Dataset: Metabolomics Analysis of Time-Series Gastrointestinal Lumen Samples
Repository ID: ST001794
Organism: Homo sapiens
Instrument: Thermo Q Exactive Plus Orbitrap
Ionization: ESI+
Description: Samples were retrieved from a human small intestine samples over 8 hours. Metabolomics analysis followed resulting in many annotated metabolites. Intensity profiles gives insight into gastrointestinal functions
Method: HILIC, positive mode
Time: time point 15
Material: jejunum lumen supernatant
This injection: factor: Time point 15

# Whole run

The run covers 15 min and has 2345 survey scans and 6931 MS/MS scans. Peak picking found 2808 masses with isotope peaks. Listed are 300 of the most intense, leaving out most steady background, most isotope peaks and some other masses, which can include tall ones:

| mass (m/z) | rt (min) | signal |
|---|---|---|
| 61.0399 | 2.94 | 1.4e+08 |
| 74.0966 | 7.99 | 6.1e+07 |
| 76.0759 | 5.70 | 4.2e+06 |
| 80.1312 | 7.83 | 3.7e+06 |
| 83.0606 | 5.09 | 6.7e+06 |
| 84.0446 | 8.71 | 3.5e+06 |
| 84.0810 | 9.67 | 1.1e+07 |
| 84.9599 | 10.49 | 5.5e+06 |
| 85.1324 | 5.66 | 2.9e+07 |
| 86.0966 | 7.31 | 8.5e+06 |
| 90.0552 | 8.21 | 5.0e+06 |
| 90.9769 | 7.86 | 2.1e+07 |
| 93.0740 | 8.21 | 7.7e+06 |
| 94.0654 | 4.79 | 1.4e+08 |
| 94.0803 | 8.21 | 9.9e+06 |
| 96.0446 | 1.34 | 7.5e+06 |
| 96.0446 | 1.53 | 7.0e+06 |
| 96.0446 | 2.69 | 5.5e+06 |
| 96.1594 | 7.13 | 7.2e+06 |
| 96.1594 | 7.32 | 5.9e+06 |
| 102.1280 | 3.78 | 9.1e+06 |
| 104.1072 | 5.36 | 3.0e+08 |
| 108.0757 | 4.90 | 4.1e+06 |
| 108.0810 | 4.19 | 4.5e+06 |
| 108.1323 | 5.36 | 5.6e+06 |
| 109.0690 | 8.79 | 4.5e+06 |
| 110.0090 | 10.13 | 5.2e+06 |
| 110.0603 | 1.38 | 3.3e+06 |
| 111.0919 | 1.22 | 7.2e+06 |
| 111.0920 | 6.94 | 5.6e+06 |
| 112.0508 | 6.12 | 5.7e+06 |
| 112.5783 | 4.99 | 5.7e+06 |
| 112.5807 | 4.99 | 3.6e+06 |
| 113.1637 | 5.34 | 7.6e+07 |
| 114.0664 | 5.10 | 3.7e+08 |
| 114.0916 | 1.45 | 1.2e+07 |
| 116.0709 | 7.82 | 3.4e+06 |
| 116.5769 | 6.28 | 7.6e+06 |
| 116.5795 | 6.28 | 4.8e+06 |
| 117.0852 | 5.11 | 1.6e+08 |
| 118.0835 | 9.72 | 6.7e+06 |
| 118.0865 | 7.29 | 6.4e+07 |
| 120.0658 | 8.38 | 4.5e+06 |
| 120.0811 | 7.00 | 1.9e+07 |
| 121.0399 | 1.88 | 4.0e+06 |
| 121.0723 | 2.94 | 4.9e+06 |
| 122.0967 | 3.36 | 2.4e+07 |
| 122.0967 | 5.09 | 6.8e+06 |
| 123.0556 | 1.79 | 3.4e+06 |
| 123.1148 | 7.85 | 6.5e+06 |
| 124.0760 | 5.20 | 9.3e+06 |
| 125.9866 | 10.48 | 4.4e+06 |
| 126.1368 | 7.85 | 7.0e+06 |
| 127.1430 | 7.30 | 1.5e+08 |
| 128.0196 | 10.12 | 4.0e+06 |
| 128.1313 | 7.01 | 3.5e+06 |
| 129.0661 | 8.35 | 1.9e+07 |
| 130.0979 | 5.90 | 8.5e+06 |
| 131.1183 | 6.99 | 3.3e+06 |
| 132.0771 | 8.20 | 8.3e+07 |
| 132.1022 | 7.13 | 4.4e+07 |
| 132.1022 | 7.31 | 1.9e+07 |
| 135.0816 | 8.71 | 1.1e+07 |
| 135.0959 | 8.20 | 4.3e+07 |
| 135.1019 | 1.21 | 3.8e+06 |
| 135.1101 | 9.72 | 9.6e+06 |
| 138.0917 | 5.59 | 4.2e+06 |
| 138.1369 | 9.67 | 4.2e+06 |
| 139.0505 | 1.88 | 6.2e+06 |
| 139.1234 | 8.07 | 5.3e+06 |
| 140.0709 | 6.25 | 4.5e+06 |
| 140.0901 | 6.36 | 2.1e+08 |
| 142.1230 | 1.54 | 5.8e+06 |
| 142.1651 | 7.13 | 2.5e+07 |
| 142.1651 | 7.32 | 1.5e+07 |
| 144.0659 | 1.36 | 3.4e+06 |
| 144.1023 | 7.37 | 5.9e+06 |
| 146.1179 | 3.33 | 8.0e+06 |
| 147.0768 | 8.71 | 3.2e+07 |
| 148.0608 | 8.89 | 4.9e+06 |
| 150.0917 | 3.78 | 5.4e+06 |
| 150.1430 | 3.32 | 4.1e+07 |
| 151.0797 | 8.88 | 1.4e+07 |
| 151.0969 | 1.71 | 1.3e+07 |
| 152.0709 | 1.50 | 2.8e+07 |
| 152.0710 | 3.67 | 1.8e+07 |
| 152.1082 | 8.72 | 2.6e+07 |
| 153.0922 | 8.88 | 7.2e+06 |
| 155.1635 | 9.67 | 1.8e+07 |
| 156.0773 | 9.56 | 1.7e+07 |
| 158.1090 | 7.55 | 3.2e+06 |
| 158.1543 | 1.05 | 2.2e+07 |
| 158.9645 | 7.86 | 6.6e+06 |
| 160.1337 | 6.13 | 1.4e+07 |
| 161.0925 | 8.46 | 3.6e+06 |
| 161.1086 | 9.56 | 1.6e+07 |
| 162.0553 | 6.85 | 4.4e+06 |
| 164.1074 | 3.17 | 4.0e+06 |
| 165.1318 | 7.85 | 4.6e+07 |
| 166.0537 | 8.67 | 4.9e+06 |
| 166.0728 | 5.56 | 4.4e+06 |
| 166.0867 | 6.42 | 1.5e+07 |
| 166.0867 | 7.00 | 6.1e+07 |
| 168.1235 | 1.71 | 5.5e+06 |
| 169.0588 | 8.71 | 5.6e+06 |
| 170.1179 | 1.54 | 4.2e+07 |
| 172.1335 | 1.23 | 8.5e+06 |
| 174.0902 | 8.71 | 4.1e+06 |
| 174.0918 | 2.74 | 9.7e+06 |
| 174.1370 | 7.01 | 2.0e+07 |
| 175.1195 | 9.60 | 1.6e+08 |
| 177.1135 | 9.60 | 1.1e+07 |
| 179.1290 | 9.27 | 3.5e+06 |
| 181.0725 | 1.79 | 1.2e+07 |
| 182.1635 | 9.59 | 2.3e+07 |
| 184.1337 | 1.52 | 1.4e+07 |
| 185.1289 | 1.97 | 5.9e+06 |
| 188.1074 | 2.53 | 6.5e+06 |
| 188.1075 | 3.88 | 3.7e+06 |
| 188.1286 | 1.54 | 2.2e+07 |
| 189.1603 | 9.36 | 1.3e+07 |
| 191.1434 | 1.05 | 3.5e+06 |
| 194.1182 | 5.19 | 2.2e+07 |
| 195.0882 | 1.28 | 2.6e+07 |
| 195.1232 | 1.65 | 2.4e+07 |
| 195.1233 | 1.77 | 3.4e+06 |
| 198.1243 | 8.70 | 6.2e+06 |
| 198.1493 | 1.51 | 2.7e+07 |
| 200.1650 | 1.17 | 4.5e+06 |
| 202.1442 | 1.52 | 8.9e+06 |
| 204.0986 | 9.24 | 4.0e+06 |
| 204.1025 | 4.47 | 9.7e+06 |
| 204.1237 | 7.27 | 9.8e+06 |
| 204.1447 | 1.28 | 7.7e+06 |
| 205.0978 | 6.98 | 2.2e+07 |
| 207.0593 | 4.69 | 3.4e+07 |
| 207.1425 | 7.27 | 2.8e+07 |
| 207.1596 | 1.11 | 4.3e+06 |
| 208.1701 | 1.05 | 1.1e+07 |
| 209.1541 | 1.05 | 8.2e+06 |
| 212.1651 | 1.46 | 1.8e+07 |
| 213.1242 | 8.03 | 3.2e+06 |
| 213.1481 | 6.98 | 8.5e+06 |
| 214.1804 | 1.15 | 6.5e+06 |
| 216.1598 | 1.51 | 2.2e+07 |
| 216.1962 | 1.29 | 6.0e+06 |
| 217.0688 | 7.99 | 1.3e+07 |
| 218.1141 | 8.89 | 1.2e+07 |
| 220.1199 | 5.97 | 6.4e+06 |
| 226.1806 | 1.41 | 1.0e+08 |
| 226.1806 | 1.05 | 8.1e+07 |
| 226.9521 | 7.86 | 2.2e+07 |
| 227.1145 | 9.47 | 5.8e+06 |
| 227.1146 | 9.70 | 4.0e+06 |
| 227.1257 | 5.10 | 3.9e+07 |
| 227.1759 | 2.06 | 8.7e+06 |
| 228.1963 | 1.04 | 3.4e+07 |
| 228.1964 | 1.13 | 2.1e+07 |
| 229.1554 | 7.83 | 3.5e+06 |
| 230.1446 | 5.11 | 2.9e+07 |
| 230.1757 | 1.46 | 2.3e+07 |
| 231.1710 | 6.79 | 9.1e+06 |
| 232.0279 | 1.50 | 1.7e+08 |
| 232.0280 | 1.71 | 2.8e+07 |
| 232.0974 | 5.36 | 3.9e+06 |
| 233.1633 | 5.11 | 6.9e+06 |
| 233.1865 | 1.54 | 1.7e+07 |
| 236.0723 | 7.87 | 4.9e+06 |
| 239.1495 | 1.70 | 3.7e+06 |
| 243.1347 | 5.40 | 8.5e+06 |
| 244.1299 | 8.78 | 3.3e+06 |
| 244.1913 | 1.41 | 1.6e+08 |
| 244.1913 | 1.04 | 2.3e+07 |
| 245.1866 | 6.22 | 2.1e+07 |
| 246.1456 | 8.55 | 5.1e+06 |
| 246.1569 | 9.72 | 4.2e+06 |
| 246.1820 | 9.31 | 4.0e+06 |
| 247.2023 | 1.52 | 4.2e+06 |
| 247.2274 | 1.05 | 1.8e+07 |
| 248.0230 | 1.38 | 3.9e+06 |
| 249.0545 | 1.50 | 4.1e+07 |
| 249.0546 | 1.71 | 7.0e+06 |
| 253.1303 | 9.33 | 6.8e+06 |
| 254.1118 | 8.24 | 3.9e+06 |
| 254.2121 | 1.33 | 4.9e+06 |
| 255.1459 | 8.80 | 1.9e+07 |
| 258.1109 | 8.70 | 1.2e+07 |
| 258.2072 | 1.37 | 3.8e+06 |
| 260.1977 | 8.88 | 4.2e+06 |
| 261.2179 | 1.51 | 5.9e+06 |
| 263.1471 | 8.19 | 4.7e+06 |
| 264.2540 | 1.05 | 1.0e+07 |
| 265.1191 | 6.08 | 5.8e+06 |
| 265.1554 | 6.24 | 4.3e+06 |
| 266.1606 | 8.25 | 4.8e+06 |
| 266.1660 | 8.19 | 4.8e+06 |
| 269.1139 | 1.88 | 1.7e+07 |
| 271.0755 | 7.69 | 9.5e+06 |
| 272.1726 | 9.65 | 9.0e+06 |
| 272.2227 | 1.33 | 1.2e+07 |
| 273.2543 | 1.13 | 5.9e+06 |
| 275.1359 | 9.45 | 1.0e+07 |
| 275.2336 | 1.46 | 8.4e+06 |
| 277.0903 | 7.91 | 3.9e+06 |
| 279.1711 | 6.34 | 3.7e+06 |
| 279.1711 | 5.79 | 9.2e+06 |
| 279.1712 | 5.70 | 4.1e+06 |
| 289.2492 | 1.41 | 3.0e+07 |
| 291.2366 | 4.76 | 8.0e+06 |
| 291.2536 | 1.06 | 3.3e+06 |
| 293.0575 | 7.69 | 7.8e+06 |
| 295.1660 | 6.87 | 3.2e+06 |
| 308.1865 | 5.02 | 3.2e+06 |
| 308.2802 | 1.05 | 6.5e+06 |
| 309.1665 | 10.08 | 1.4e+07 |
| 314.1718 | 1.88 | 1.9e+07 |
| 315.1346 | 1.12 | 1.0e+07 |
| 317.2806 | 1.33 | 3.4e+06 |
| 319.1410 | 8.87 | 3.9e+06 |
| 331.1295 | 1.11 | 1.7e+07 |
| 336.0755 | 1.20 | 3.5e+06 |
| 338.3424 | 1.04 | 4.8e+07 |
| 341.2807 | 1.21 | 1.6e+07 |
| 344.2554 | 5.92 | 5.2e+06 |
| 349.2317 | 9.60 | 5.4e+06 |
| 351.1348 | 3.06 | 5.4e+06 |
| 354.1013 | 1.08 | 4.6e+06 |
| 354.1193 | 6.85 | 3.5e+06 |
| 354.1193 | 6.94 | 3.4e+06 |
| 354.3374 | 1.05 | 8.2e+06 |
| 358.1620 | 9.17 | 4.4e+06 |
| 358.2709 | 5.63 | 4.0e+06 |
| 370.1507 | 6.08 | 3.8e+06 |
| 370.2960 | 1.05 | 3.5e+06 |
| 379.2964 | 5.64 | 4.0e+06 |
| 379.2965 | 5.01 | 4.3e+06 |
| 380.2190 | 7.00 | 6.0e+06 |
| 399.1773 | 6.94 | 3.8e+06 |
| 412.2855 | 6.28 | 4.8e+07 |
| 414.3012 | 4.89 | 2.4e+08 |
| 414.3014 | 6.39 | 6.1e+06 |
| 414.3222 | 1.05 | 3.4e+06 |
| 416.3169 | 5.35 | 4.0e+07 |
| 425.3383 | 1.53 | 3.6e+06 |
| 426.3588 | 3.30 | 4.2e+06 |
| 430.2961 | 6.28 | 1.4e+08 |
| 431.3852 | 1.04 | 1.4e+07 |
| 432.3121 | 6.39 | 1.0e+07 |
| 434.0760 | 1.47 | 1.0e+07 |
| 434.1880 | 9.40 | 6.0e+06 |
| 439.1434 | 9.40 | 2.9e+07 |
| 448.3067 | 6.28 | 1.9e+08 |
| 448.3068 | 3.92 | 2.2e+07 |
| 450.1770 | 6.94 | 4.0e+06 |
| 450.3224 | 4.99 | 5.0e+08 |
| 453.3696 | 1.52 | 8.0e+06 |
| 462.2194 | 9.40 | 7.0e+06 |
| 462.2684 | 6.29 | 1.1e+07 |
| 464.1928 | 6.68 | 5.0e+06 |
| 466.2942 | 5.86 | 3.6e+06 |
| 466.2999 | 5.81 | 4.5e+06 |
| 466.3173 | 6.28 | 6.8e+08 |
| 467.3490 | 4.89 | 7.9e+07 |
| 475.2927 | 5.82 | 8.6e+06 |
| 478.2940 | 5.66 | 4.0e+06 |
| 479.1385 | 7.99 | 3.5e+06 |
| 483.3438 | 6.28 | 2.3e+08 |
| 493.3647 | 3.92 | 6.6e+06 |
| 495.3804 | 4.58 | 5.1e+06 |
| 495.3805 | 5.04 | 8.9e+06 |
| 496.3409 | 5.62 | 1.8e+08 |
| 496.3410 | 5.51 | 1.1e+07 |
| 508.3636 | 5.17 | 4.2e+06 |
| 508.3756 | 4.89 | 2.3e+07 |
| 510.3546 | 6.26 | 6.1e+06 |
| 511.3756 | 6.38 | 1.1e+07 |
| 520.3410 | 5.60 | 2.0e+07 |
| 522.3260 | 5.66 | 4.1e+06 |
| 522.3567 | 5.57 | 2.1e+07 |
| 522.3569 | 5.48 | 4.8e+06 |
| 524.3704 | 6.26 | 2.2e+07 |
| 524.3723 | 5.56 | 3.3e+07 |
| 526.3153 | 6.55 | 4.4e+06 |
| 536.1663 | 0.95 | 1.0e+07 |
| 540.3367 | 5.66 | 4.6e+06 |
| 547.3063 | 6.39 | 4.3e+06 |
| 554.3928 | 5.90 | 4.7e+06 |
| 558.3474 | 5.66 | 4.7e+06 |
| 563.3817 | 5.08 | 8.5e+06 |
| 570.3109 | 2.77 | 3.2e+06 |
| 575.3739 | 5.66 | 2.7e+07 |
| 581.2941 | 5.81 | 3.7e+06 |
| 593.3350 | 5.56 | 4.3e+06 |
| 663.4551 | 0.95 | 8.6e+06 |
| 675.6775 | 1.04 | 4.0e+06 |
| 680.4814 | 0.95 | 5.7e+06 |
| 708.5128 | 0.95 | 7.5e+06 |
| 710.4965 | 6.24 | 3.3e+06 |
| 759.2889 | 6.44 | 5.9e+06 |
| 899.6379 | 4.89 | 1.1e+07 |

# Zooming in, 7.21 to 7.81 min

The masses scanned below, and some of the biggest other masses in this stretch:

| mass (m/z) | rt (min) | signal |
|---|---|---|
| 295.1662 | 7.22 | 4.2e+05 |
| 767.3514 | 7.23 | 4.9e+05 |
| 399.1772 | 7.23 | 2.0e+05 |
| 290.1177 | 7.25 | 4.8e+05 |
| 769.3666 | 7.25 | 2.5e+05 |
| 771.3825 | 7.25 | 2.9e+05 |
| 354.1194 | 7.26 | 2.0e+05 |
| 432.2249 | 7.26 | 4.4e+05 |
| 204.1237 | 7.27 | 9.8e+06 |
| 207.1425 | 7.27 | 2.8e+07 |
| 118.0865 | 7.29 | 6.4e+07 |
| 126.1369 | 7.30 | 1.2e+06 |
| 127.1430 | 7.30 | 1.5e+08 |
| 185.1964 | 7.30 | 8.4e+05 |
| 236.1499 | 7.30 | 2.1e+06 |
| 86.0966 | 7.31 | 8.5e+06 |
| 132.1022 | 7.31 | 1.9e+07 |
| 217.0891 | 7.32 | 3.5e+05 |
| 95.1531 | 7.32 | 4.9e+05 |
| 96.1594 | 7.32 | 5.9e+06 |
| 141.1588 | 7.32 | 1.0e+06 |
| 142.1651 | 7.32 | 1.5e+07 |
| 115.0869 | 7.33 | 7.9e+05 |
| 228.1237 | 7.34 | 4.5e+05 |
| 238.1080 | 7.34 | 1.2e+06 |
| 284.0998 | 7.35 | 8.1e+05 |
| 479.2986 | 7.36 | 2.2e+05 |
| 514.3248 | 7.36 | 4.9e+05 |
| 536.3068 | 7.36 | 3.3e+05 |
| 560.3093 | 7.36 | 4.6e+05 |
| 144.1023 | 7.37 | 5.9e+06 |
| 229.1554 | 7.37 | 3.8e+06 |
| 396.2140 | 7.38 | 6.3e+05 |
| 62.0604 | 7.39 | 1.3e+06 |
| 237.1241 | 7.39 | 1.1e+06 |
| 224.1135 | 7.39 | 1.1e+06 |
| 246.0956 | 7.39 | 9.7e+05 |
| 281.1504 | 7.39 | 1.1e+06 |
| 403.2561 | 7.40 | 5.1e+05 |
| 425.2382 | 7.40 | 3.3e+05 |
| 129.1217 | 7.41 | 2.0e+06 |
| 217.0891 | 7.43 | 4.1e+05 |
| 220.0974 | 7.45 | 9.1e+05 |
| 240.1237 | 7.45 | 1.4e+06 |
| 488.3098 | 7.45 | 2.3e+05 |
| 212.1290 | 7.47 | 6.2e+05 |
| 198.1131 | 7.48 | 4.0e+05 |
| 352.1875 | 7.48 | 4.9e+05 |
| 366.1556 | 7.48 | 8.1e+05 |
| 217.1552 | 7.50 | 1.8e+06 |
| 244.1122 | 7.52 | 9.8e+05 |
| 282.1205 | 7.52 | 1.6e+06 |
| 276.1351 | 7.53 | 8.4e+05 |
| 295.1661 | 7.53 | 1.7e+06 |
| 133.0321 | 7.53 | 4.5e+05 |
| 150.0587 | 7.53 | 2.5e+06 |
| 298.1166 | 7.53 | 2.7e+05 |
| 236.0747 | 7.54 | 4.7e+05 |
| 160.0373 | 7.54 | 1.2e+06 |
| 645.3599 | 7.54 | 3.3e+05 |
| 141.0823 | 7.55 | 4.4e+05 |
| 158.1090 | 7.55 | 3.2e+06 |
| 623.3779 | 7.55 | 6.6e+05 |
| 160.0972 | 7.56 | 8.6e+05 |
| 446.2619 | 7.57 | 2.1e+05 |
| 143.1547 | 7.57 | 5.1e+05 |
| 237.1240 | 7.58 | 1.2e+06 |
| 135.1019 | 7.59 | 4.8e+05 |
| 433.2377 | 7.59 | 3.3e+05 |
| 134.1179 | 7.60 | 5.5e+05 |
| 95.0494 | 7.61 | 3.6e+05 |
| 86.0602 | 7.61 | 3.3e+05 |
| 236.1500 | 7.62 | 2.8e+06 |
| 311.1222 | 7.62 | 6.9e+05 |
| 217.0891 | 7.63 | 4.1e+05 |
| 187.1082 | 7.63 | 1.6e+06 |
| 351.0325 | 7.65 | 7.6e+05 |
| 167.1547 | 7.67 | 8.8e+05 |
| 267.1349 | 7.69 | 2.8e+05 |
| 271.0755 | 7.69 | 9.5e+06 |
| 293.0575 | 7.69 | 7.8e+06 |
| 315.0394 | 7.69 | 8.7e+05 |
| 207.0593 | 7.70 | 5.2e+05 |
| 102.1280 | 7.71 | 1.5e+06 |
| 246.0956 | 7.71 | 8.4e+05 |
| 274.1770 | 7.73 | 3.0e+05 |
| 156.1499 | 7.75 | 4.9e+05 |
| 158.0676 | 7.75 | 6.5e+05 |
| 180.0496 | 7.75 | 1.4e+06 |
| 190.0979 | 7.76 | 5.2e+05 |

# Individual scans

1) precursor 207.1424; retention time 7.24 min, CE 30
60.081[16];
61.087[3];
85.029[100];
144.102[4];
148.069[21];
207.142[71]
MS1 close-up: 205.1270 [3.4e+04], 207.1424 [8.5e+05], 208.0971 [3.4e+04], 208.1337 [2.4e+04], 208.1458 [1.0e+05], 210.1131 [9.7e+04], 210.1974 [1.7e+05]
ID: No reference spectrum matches. No formula scored well. Losses from the precursor: C3H9N to 148.069.

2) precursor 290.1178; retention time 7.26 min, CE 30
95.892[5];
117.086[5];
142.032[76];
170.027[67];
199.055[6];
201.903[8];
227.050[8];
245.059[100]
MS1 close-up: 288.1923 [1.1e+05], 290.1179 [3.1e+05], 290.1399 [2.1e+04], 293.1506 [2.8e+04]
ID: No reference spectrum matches. Formula candidates: C11H20N3O4S+ 0.89. The first would be C11H19N3O4S as [M+H]+. If C11H20N3O4S+: fragments: 245.059 C9H13N2O4S+, 227.050 C9H11N2O3S+, 170.027 C7H8NO2S+, 142.032 C6H8NOS+. Losses from the precursor: C2H7N to 245.059.

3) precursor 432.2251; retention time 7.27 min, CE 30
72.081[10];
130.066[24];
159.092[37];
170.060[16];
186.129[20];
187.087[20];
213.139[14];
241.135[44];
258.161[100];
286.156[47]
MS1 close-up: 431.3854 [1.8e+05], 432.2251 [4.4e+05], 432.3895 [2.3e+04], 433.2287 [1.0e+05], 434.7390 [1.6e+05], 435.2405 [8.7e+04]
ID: Best ion formula, uncertain: C21H30N5O5+. (p = 0.79).
Assigned peaks: 72.081 C4H10N+ | 130.066 C9H8N+ | 159.092 C10H11N2+ | 170.060 C11H8NO+ | 186.129 C13H16N+ | 187.087 C11H11N2O+ | 213.139 C14H17N2+ | 241.135 C15H17N2O+ | 258.161 C15H20N3O+ | 286.156 C16H20N3O2+

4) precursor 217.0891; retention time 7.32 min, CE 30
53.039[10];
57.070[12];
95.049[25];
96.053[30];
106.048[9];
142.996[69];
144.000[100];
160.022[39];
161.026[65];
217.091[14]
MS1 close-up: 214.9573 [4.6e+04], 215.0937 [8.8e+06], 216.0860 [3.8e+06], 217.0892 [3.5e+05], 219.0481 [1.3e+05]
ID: Reads as magnesium adduct ion (MgC4H16N3O4Na+). (p = 0.55)

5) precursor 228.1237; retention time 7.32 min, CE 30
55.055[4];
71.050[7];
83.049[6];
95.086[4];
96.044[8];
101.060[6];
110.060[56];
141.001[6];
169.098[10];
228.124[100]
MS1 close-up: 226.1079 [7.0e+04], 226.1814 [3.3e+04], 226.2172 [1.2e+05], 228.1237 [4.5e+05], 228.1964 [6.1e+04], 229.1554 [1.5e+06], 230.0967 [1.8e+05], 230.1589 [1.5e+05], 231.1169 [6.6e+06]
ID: Composition C11H18NO4+; not identified further. (p = 0.94).
Assigned peaks: 55.055 C4H7+ | 71.050 C4H7O+ | 83.049 C5H7O+ | 95.086 C7H11+ | 96.044 C5H6NO+ | 101.060 C5H9O2+ | 110.060 C6H8NO+ | 228.124 C11H18NO4+ (precursor)

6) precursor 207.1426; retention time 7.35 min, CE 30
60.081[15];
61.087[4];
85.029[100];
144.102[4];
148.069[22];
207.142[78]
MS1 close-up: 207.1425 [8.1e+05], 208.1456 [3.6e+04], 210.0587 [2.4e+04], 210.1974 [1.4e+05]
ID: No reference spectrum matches. No formula scored well. Losses from the precursor: C3H9N to 148.069.

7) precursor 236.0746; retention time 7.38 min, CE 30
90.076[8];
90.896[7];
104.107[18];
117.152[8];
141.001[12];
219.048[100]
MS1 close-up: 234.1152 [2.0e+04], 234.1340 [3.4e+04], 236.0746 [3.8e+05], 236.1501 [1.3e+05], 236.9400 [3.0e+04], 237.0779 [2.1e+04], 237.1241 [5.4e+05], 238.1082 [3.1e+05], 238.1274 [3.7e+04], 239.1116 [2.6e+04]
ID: Best ion formula, uncertain: C12H14NO2S+. (p = 0.82).
Assigned peaks: 141.001 C6H5O2S+ (C6H9N lost) | 219.048 C12H11O2S+ (NH3 lost)

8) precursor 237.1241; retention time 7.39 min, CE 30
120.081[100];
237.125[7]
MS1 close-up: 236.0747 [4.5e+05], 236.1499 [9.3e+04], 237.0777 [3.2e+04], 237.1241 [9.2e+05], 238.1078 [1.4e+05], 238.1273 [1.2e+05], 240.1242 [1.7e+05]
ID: Composition C12H17N2O3+; not identified further. (p = 0.96).
Assigned peaks: 120.081 C8H10N+ | 237.125 C12H17N2O3+ (precursor)

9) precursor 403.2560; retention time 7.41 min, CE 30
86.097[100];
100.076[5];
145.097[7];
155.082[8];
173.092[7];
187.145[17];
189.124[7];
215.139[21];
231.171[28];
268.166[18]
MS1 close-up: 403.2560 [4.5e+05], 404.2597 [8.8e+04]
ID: Ion C18H35N4O6+, likely [M+H]+ of C18H34N4O6; structure open. (p = 0.93).
Assigned peaks: 86.097 C5H12N+ | 100.076 C5H10NO+ | 145.097 C6H13N2O2+ | 155.082 C7H11N2O2+ | 173.092 C7H13N2O3+ | 187.145 C9H19N2O2+ | 189.124 C8H17N2O3+ | 215.139 C10H19N2O3+ | 231.171 C11H23N2O3+ | 268.166 C13H22N3O3+

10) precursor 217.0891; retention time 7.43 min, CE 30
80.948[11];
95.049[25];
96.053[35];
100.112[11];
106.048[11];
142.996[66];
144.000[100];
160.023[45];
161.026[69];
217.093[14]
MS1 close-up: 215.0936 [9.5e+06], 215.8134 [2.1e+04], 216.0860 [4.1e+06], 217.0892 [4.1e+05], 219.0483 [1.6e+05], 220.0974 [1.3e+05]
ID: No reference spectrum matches. No formula scored well. Losses from the precursor: C4H8 to 161.026. Low-mass fragments fit 95.049 C6H7O+.

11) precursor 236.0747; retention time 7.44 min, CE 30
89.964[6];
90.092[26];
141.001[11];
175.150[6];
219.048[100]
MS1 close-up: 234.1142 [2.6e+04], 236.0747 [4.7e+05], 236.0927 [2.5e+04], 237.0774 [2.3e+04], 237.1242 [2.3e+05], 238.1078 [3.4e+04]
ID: Composition C12H14NO2S+; not identified further. A better scan would help confirm this. (p = 0.98).
Assigned peaks: 89.964 CNO2S+ | 141.001 C6H5O2S+ (C6H9N lost) | 219.048 C12H11O2S+ (NH3 lost)

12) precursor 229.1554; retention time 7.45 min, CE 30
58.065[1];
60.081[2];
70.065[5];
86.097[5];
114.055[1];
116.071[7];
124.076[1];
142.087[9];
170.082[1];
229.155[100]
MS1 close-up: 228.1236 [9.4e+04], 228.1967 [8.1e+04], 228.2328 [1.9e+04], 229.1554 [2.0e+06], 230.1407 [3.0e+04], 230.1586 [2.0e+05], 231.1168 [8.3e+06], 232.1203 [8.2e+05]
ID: [M]+ of C11H21N2O3; best candidate, uncertain: Tmap, CC(C(=O)N1CCCC1C(=O)[O-])[N+](C)(C)C. (p = 0.67).
Candidates for C11H20N2O3 [M]+, with the chance of each: Tmap, CC(C(=O)N1CCCC1C(=O)[O-])[N+](C)(C)C 0.67 | something else 0.33
Assigned peaks: 58.065 C3H8N+ | 60.081 C3H10N+ | 70.065 C4H8N+ | 86.097 C5H12N+ | 114.055 C5H8NO2+ | 116.071 C5H10NO2+ | 124.076 C7H10NO+ | 142.087 C7H12NO2+ (C4H9NO lost) | 170.082 C8H12NO3+ (C3H9N lost) | 229.155 C11H21N2O3+ (precursor)

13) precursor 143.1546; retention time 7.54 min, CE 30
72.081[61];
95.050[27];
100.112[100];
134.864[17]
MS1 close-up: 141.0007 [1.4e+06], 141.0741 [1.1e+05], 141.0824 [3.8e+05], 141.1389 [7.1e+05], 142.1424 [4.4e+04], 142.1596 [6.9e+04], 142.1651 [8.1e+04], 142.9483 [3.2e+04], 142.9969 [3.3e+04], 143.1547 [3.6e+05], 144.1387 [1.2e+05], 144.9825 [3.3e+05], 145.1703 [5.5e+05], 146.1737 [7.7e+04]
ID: Composition C8H19N2+; not identified further. (p = 0.99).
Assigned peaks: 72.081 C4H10N+ (C4H9N lost) | 100.112 C6H14N+ (C2H5N lost)

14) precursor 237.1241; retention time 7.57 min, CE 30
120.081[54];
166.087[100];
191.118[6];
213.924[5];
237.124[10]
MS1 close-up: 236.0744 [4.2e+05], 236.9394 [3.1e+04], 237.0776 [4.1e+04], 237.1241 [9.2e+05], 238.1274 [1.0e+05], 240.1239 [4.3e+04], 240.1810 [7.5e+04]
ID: Ion C12H17N2O3+, likely [M+H]+ of C12H16N2O3; structure open. (p = 1.00).
Candidates for C12H16N2O3 [M+H]+, with the chance of each: Ala-phe, CC(N)C(=O)NC(Cc1ccccc1)C(=O)O 0.31 | something else 0.69
Assigned peaks: 120.081 C8H10N+ | 166.087 C9H12NO2+ (C3H5NO lost) | 191.118 C11H15N2O+ (CH2O2 lost) | 237.124 C12H17N2O3+ (precursor)

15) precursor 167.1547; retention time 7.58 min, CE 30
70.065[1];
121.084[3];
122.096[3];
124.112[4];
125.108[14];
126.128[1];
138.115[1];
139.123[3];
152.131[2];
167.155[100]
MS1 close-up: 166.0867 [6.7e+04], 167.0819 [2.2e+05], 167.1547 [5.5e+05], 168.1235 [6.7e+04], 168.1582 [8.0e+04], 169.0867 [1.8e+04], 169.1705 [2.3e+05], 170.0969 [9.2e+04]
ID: Composition C10H19N2+; not identified further. (p = 1.00).
Assigned peaks: 70.065 C4H8N+ (C6H11N lost) | 122.096 C8H12N+ (C2H7N lost) | 124.112 C8H14N+ (C2H5N lost) | 125.108 C7H13N2+ (C3H6 lost) | 126.128 C8H16N+ (C2H3N lost) | 139.123 C8H15N2+ (C2H4 lost) | 167.155 C10H19N2+ (precursor)

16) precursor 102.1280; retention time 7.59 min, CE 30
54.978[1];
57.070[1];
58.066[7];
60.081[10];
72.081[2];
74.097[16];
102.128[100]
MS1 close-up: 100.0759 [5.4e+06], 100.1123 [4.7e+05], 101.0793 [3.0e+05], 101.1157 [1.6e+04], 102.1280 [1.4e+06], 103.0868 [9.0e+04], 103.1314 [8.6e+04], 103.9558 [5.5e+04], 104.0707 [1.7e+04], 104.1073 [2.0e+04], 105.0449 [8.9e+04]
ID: Composition C6H16N+; not identified further. (p = 1.00).
Assigned peaks: 57.070 C4H9+ (C2H7N lost) | 58.066 C3H8N+ (C3H8 lost) | 60.081 C3H10N+ (C3H6 lost) | 72.081 C4H10N+ (C2H6 lost) | 74.097 C4H12N+ (C2H4 lost) | 102.128 C6H16N+ (precursor)

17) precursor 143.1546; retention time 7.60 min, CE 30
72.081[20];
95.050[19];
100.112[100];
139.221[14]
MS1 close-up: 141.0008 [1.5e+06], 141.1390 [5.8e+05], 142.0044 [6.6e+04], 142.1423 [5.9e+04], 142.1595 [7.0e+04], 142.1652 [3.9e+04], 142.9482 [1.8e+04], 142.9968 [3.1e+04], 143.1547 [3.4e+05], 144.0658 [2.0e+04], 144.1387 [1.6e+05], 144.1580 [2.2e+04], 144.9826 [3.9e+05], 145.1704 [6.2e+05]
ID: Composition C8H19N2+; not identified further. (p = 0.99).
Assigned peaks: 72.081 C4H10N+ (C4H9N lost) | 100.112 C6H14N+ (C2H5N lost)

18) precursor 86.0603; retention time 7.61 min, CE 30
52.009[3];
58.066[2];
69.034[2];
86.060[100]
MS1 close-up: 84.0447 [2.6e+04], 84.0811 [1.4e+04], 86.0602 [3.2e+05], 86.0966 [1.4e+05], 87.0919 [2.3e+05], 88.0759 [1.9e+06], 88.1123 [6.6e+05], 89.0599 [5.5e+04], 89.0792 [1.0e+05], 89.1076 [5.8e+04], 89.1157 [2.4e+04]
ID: Ion C4H8NO+, likely [M+H]+ of C4H7NO; structure open. (p = 0.74).
Candidates, with the chance of each: gamma-Aminobutyric acid, NCCCC(=O)O as [M+H-H2O]+ 0.12 | 2-Pyrrolidinone, OC1=NCCC1 as [M+H]+ 0.05 | something else 0.83
Assigned peaks: 58.066 C3H8N+ (CO lost) | 69.034 C4H5O+ (NH3 lost) | 86.060 C4H8NO+ (precursor)

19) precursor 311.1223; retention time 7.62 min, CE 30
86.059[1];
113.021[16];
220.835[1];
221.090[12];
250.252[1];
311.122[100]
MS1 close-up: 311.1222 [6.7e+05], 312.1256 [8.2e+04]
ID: Best ion formula, uncertain: C12H20N2NaO6+. (p = 0.79).
Assigned peaks: 113.021 C3H6NaO3+ | 221.090 C9H14N2NaO3+ (C3H6O3 lost) | 311.122 C12H20N2NaO6+ (precursor)

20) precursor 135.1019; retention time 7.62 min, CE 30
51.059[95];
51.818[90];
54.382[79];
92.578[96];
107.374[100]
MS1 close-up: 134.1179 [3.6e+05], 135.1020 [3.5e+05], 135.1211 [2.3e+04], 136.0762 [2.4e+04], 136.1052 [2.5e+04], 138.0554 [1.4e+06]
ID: Composition C6H15O3+; not identified further. A better scan would help confirm this. Some main peaks are unassigned, so the spectrum may be mixed.

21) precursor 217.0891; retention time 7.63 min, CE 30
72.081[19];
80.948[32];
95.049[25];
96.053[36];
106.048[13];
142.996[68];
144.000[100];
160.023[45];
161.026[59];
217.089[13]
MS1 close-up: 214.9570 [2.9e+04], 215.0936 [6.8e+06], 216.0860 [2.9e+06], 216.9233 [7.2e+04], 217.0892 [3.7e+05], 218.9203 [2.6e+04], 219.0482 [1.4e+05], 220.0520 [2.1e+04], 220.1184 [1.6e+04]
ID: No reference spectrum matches. No formula scored well. Losses from the precursor: C4H8 to 161.026. Low-mass fragments fit 95.049 C6H7O+.

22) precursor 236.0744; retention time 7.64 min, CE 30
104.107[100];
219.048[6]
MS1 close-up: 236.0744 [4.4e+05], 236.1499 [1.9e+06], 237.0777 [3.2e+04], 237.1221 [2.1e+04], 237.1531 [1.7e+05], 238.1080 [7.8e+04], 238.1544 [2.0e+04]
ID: Best ion formula, uncertain: C12H14NO2S+. A better scan would help confirm this. The spectrum may be mixed.

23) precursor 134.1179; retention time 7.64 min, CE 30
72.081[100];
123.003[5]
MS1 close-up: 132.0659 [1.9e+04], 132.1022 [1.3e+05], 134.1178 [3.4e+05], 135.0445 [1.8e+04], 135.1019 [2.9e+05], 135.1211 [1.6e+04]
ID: Composition C6H16NO2+; not identified further. A better scan would help confirm this. (p = 0.97).
Assigned peaks: 72.081 C4H10N+ (C2H6O2 lost)

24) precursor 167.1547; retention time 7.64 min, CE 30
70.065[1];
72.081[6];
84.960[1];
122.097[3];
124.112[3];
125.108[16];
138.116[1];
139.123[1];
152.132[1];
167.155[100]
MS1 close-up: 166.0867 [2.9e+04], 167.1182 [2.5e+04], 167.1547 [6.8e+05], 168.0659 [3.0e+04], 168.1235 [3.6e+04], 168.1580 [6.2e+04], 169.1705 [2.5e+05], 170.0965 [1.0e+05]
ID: Composition C10H19N2+; not identified further. (p = 1.00).
Assigned peaks: 70.065 C4H8N+ (C6H11N lost) | 72.081 C4H10N+ (C6H9N lost) | 122.097 C8H12N+ (C2H7N lost) | 124.112 C8H14N+ (C2H5N lost) | 125.108 C7H13N2+ (C3H6 lost) | 139.123 C8H15N2+ (C2H4 lost) | 167.155 C10H19N2+ (precursor)

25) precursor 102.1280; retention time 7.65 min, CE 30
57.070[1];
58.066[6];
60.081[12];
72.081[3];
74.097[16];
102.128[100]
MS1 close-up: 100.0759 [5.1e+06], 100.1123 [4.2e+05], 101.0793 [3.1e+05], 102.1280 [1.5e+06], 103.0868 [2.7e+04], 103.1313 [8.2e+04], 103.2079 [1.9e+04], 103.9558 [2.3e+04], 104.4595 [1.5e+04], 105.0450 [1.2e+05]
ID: Composition C6H16N+; not identified further. (p = 1.00).
Assigned peaks: 57.070 C4H9+ (C2H7N lost) | 58.066 C3H8N+ (C3H8 lost) | 60.081 C3H10N+ (C3H6 lost) | 72.081 C4H10N+ (C2H6 lost) | 74.097 C4H12N+ (C2H4 lost) | 102.128 C6H16N+ (precursor)

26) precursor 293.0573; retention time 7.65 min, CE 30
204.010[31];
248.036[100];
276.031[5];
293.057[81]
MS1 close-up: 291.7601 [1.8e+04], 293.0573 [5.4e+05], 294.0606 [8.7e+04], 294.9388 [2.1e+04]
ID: [M+Na]+ of C11H14N2O4S, probably 3-(Cystein-S-yl)paracetamol, CC(=O)Nc1ccc(O)c(SCC(N)C(=O)O)c1. (p = 0.75).
Candidates for C11H14N2O4S [M+Na]+, with the chance of each: 3-(Cystein-S-yl)paracetamol, CC(=O)Nc1ccc(O)c(SCC(N)C(=O)O)c1 0.75 | something else 0.25
Assigned peaks: 204.010 C8H7NNaO2S+ (C3H7NO2 lost) | 248.036 C10H11NNaO3S+ (CH3NO lost) | 276.031 C11H11NNaO4S+ (NH3 lost) | 293.057 C11H14N2NaO4S+ (precursor)

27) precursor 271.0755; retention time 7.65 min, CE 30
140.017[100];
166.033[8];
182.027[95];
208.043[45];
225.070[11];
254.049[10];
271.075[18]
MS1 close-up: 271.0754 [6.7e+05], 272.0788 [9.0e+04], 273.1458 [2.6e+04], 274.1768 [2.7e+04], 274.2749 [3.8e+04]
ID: Comes out with scan 26, and the two masses fit one molecule, C11H14N2O4S, as [M+Na]+ there and [M+H]+ here. The ion is then C11H15N2O4S+.
Assigned peaks: 140.017 C6H6NOS+ | 166.033 C8H8NOS+ | 182.027 C8H8NO2S+ (C3H7NO2 lost) | 208.043 C10H10NO2S+ (CH5NO2 lost) | 225.070 C10H13N2O2S+ (CH2O2 lost) | 254.049 C11H12NO4S+ (NH3 lost) | 271.075 C11H15N2O4S+ (precursor)

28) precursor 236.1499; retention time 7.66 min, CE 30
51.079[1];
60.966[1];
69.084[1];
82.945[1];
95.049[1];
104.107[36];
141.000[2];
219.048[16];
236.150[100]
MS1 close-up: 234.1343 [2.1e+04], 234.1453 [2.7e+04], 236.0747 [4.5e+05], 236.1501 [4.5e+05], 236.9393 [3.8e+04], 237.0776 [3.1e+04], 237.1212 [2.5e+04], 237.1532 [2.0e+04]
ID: Best ion formula, uncertain: C10H22NO5+. (p = 0.64).
Candidates for C10H22NO5 [M]+, with the chance of each: C[N+](C)(C)CCOC1OC(CO)C(O)C1O (in silico) 0.09 | C[N+](C)(C)CCOC1OCC(O)C(O)C1O (in silico) 0.06 | something else 0.85
Assigned peaks: 104.107 C5H14NO+ | 236.150 C10H22NO5+ (precursor)

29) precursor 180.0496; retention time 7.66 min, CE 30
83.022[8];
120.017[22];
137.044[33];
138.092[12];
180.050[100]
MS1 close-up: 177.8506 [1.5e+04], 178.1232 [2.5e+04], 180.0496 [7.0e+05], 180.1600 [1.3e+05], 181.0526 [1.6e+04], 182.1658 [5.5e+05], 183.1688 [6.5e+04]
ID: Ion C4H7N5NaO2+, likely [M+Na]+ of C4H7N5O2; structure open. (p = 0.82).
Assigned peaks: 120.017 C3H3N3NaO+ (CH4N2O lost) | 180.050 C4H7N5NaO2+ (precursor)

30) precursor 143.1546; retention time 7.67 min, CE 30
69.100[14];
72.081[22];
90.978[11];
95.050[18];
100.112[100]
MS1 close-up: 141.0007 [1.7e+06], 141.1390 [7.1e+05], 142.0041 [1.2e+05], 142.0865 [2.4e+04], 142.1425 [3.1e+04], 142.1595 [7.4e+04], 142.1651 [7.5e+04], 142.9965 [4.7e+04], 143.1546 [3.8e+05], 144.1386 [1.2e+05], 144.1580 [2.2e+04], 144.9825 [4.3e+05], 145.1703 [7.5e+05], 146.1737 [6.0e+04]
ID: Composition C8H19N2+; not identified further. (p = 0.99).
Assigned peaks: 72.081 C4H10N+ (C4H9N lost) | 100.112 C6H14N+ (C2H5N lost)

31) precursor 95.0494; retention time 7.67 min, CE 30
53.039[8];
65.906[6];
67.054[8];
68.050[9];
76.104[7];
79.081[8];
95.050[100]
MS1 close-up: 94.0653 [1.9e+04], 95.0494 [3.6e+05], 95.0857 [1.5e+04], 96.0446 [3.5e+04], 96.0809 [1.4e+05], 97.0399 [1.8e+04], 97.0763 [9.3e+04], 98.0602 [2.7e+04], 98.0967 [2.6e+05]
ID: Composition C6H7O+; not identified further. A better scan would help confirm this.

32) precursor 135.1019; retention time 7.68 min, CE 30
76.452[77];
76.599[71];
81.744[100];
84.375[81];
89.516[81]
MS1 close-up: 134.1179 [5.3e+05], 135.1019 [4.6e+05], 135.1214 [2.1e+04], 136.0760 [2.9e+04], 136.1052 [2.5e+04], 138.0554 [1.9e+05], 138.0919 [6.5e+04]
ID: Best ion formula, uncertain: C6H15O3+. A better scan would help confirm this. Some main peaks are unassigned, so the spectrum may be mixed.

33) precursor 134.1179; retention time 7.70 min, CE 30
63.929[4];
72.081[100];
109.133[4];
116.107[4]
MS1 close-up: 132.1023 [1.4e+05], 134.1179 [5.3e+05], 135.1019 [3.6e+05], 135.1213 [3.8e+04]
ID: Ion C6H16NO2+, likely [M+H]+ of C6H15NO2; structure open. (p = 0.84).
Assigned peaks: 72.081 C4H10N+ (C2H6O2 lost)

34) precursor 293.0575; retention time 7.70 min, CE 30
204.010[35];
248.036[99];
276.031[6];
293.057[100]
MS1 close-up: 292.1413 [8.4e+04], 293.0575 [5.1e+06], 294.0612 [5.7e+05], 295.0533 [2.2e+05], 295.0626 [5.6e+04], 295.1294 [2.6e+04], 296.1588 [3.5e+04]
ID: [M+Na]+ of C11H14N2O4S, probably 3-(Cystein-S-yl)paracetamol, CC(=O)Nc1ccc(O)c(SCC(N)C(=O)O)c1. (p = 0.75).
Candidates for C11H14N2O4S [M+Na]+, with the chance of each: 3-(Cystein-S-yl)paracetamol, CC(=O)Nc1ccc(O)c(SCC(N)C(=O)O)c1 0.75 | something else 0.25
Assigned peaks: 204.010 C8H7NNaO2S+ (C3H7NO2 lost) | 248.036 C10H11NNaO3S+ (CH3NO lost) | 276.031 C11H11NNaO4S+ (NH3 lost) | 293.057 C11H14N2NaO4S+ (precursor)

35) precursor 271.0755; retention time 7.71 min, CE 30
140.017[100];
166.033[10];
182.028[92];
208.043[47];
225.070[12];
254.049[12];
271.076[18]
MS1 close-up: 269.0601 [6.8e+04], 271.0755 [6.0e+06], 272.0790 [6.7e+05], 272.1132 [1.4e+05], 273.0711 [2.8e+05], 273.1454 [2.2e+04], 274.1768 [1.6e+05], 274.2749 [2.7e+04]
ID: Comes out with scan 26, and the two masses fit one molecule, C11H14N2O4S, as [M+Na]+ there and [M+H]+ here. [M+H]+ of C11H14N2O4S, probably 3-(Cystein-S-yl)paracetamol, CC(=O)Nc1ccc(O)c(SCC(N)C(=O)O)c1. (p = 0.74).
Candidates for C11H14N2O4S [M+H]+, with the chance of each: 3-(Cystein-S-yl)paracetamol, CC(=O)Nc1ccc(O)c(SCC(N)C(=O)O)c1 0.74 | CC(=O)Nc1ccc(O)cc1SCC(N)C(=O)O 0.04 | something else 0.22
Assigned peaks: 140.017 C6H6NOS+ | 166.033 C8H8NOS+ | 182.028 C8H8NO2S+ (C3H7NO2 lost) | 208.043 C10H10NO2S+ (CH5NO2 lost) | 225.070 C10H13N2O2S+ (CH2O2 lost) | 254.049 C11H12NO4S+ (NH3 lost) | 271.076 C11H15N2O4S+ (precursor)

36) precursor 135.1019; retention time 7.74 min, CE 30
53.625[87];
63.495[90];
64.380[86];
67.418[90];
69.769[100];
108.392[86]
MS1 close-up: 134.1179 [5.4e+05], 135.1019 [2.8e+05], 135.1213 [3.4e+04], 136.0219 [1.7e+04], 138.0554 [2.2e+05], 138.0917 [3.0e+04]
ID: Best ion formula, uncertain: C6H15O3+. A better scan would help confirm this. Some main peaks are unassigned, so the spectrum may be mixed.

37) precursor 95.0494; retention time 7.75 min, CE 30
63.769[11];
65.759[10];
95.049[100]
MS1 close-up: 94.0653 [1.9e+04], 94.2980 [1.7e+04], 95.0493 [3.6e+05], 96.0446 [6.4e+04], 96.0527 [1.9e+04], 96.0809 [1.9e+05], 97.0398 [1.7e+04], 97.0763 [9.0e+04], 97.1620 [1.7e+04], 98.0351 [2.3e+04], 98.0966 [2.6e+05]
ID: Composition C6H7O+; not identified further. A better scan would help confirm this.

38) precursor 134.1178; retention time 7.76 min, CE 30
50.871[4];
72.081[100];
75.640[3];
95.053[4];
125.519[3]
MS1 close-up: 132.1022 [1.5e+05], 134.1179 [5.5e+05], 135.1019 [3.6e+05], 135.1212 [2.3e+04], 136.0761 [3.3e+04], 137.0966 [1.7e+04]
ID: Ion C6H16NO2+, likely [M+H]+ of C6H15NO2; structure open. A better scan would help confirm this. (p = 0.92).
Assigned peaks: 72.081 C4H10N+ (C2H6O2 lost)

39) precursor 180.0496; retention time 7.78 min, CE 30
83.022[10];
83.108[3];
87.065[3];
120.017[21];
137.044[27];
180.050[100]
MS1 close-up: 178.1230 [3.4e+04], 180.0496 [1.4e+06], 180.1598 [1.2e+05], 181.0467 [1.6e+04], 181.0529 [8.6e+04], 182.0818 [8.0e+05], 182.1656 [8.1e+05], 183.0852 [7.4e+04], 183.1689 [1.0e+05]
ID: Ion C4H7N5NaO2+, likely [M+Na]+ of C4H7N5O2; structure open. (p = 0.82).
Assigned peaks: 120.017 C3H3N3NaO+ (CH4N2O lost) | 180.050 C4H7N5NaO2+ (precursor)

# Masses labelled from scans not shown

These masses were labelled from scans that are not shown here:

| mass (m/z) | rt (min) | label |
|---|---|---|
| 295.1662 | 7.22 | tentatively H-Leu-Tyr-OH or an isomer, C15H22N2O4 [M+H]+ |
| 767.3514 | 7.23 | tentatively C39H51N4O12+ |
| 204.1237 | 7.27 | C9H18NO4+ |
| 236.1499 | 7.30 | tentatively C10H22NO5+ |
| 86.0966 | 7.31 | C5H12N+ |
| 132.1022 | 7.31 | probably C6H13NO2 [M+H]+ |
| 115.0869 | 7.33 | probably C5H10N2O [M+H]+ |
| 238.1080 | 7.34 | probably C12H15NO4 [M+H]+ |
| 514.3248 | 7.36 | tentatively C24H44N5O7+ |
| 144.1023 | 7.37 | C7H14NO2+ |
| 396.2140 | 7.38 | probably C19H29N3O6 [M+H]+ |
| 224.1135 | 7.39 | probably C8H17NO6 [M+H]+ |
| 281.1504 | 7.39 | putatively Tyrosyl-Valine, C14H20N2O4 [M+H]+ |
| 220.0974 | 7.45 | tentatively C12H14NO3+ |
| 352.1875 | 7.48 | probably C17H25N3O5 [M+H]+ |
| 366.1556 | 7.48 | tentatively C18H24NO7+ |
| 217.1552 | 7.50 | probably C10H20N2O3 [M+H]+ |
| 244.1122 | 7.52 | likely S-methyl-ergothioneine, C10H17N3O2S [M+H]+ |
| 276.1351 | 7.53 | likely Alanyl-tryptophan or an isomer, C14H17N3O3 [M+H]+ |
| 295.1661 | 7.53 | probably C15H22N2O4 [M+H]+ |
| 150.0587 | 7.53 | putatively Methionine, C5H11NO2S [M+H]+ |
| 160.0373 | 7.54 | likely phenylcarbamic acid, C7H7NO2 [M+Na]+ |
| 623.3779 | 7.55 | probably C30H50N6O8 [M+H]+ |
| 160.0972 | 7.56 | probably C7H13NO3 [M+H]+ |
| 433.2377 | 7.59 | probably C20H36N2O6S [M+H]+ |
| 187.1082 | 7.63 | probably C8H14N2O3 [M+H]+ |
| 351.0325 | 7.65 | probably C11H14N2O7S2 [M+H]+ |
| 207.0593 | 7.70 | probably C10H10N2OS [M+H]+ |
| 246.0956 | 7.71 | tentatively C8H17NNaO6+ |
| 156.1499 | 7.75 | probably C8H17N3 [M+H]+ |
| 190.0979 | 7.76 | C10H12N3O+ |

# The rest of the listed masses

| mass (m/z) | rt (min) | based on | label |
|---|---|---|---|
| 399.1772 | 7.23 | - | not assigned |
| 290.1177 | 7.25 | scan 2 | not assigned |
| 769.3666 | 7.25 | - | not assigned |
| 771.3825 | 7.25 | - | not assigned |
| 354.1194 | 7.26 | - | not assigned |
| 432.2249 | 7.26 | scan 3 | tentatively C21H30N5O5+ |
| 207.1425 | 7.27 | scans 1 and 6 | not assigned |
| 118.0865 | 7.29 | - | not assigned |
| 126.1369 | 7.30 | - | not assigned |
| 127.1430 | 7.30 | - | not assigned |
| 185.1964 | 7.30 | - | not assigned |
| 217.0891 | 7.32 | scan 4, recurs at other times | probably a magnesium adduct ion (perhaps background, or a peak's tail) |
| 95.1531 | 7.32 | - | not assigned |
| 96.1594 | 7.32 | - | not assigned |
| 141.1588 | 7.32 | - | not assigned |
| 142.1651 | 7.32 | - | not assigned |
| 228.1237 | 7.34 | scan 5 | C11H18NO4+ |
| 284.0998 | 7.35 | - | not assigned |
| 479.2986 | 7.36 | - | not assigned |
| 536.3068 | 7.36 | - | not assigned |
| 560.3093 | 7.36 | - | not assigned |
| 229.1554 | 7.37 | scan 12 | tentatively Tmap, C11H21N2O3 [M]+ |
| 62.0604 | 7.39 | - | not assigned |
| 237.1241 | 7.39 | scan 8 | C12H17N2O3+ |
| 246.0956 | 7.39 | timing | probably [M+Na]+ of the molecule that gives 224.1135 (C8H17NO6) |
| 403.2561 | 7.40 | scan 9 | probably C18H34N4O6 [M+H]+ |
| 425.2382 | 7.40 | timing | probably [M+Na]+ of the molecule that gives 403.2561 (C18H34N4O6) |
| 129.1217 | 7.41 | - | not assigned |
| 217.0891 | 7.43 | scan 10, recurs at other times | not assigned (perhaps background, or a peak's tail) |
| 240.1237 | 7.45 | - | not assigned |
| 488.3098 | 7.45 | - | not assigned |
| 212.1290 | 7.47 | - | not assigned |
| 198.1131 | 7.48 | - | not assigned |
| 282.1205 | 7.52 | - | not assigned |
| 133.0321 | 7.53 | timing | probably [M+H-NH3]+ of the molecule that gives 150.0587 (putatively Methionine) |
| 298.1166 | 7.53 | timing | probably [M+Na]+ of the molecule that gives 276.1351 (likely Alanyl-tryptophan or an isomer) |
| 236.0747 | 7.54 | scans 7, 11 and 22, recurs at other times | tentatively C12H14NO2S+ (perhaps background, or a peak's tail) |
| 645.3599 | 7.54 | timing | probably [M+Na]+ of the molecule that gives 623.3779 (C30H50N6O8) |
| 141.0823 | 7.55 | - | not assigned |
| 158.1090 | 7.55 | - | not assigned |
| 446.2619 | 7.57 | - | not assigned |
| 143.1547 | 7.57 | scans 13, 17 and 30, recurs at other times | C8H19N2+ (perhaps background, or a peak's tail) |
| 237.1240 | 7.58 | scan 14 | probably C12H16N2O3 [M+H]+ |
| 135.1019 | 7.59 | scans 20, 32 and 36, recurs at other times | probably C6H15O3+ (the spectrum may be mixed) (perhaps background, or a peak's tail) |
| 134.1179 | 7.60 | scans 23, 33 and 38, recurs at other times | probably C6H15NO2 [M+H]+ (perhaps background, or a peak's tail) |
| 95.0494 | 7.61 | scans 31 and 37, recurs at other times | probably C6H7O+ (perhaps background, or a peak's tail) |
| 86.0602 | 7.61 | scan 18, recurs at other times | probably C4H7NO [M+H]+ (perhaps background, or a peak's tail) |
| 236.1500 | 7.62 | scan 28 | tentatively C10H22NO5+ |
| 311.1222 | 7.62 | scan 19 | tentatively C12H20N2NaO6+ |
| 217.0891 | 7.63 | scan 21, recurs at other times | not assigned (perhaps background, or a peak's tail) |
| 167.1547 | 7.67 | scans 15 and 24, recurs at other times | C10H19N2+ (perhaps background, or a peak's tail) |
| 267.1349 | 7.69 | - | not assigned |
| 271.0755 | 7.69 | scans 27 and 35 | likely 3-(Cystein-S-yl)paracetamol, C11H14N2O4S [M+H]+ |
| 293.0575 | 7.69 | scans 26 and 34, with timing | probably [M+Na]+ of the molecule that gives 271.0755 (likely 3-(Cystein-S-yl)paracetamol) |
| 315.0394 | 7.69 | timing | probably [M+2Na-H]+ of the molecule that gives 271.0755 (likely 3-(Cystein-S-yl)paracetamol) |
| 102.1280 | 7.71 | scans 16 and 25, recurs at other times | C6H16N+ (perhaps background, or a peak's tail) |
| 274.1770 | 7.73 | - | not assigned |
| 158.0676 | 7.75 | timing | probably [M+H]+ of the molecule that gives 180.0496 (C4H7N5O2) |
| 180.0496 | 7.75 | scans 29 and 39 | probably C4H7N5O2 [M+Na]+ |

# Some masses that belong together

- At 7.39 min, 2 masses probably come from one molecule, C8H17NO6: 224.1135 [M+H]+ and 246.0956 [M+Na]+.
- At 7.40 min, 2 masses probably come from one molecule, C18H34N4O6: 403.2561 [M+H]+ and 425.2382 [M+Na]+.
- At 7.53 min, 2 masses probably come from one molecule, likely Alanyl-tryptophan or an isomer (C14H17N3O3): 276.1351 [M+H]+ and 298.1166 [M+Na]+.
- At 7.53 min, 2 masses probably come from one molecule, putatively Methionine (C5H11NO2S): 150.0587 [M+H]+ and 133.0321 [M+H-NH3]+.
- At 7.55 min, 2 masses probably come from one molecule, C30H50N6O8: 623.3779 [M+H]+ and 645.3599 [M+Na]+.
- At 7.69 min, 3 masses probably come from one molecule, likely 3-(Cystein-S-yl)paracetamol (C11H14N2O4S): 271.0755 [M+H]+, 293.0575 [M+Na]+ and 315.0394 [M+2Na-H]+.
- At 7.75 min, 2 masses probably come from one molecule, C4H7N5O2: 180.0496 [M+Na]+ and 158.0676 [M+H]+.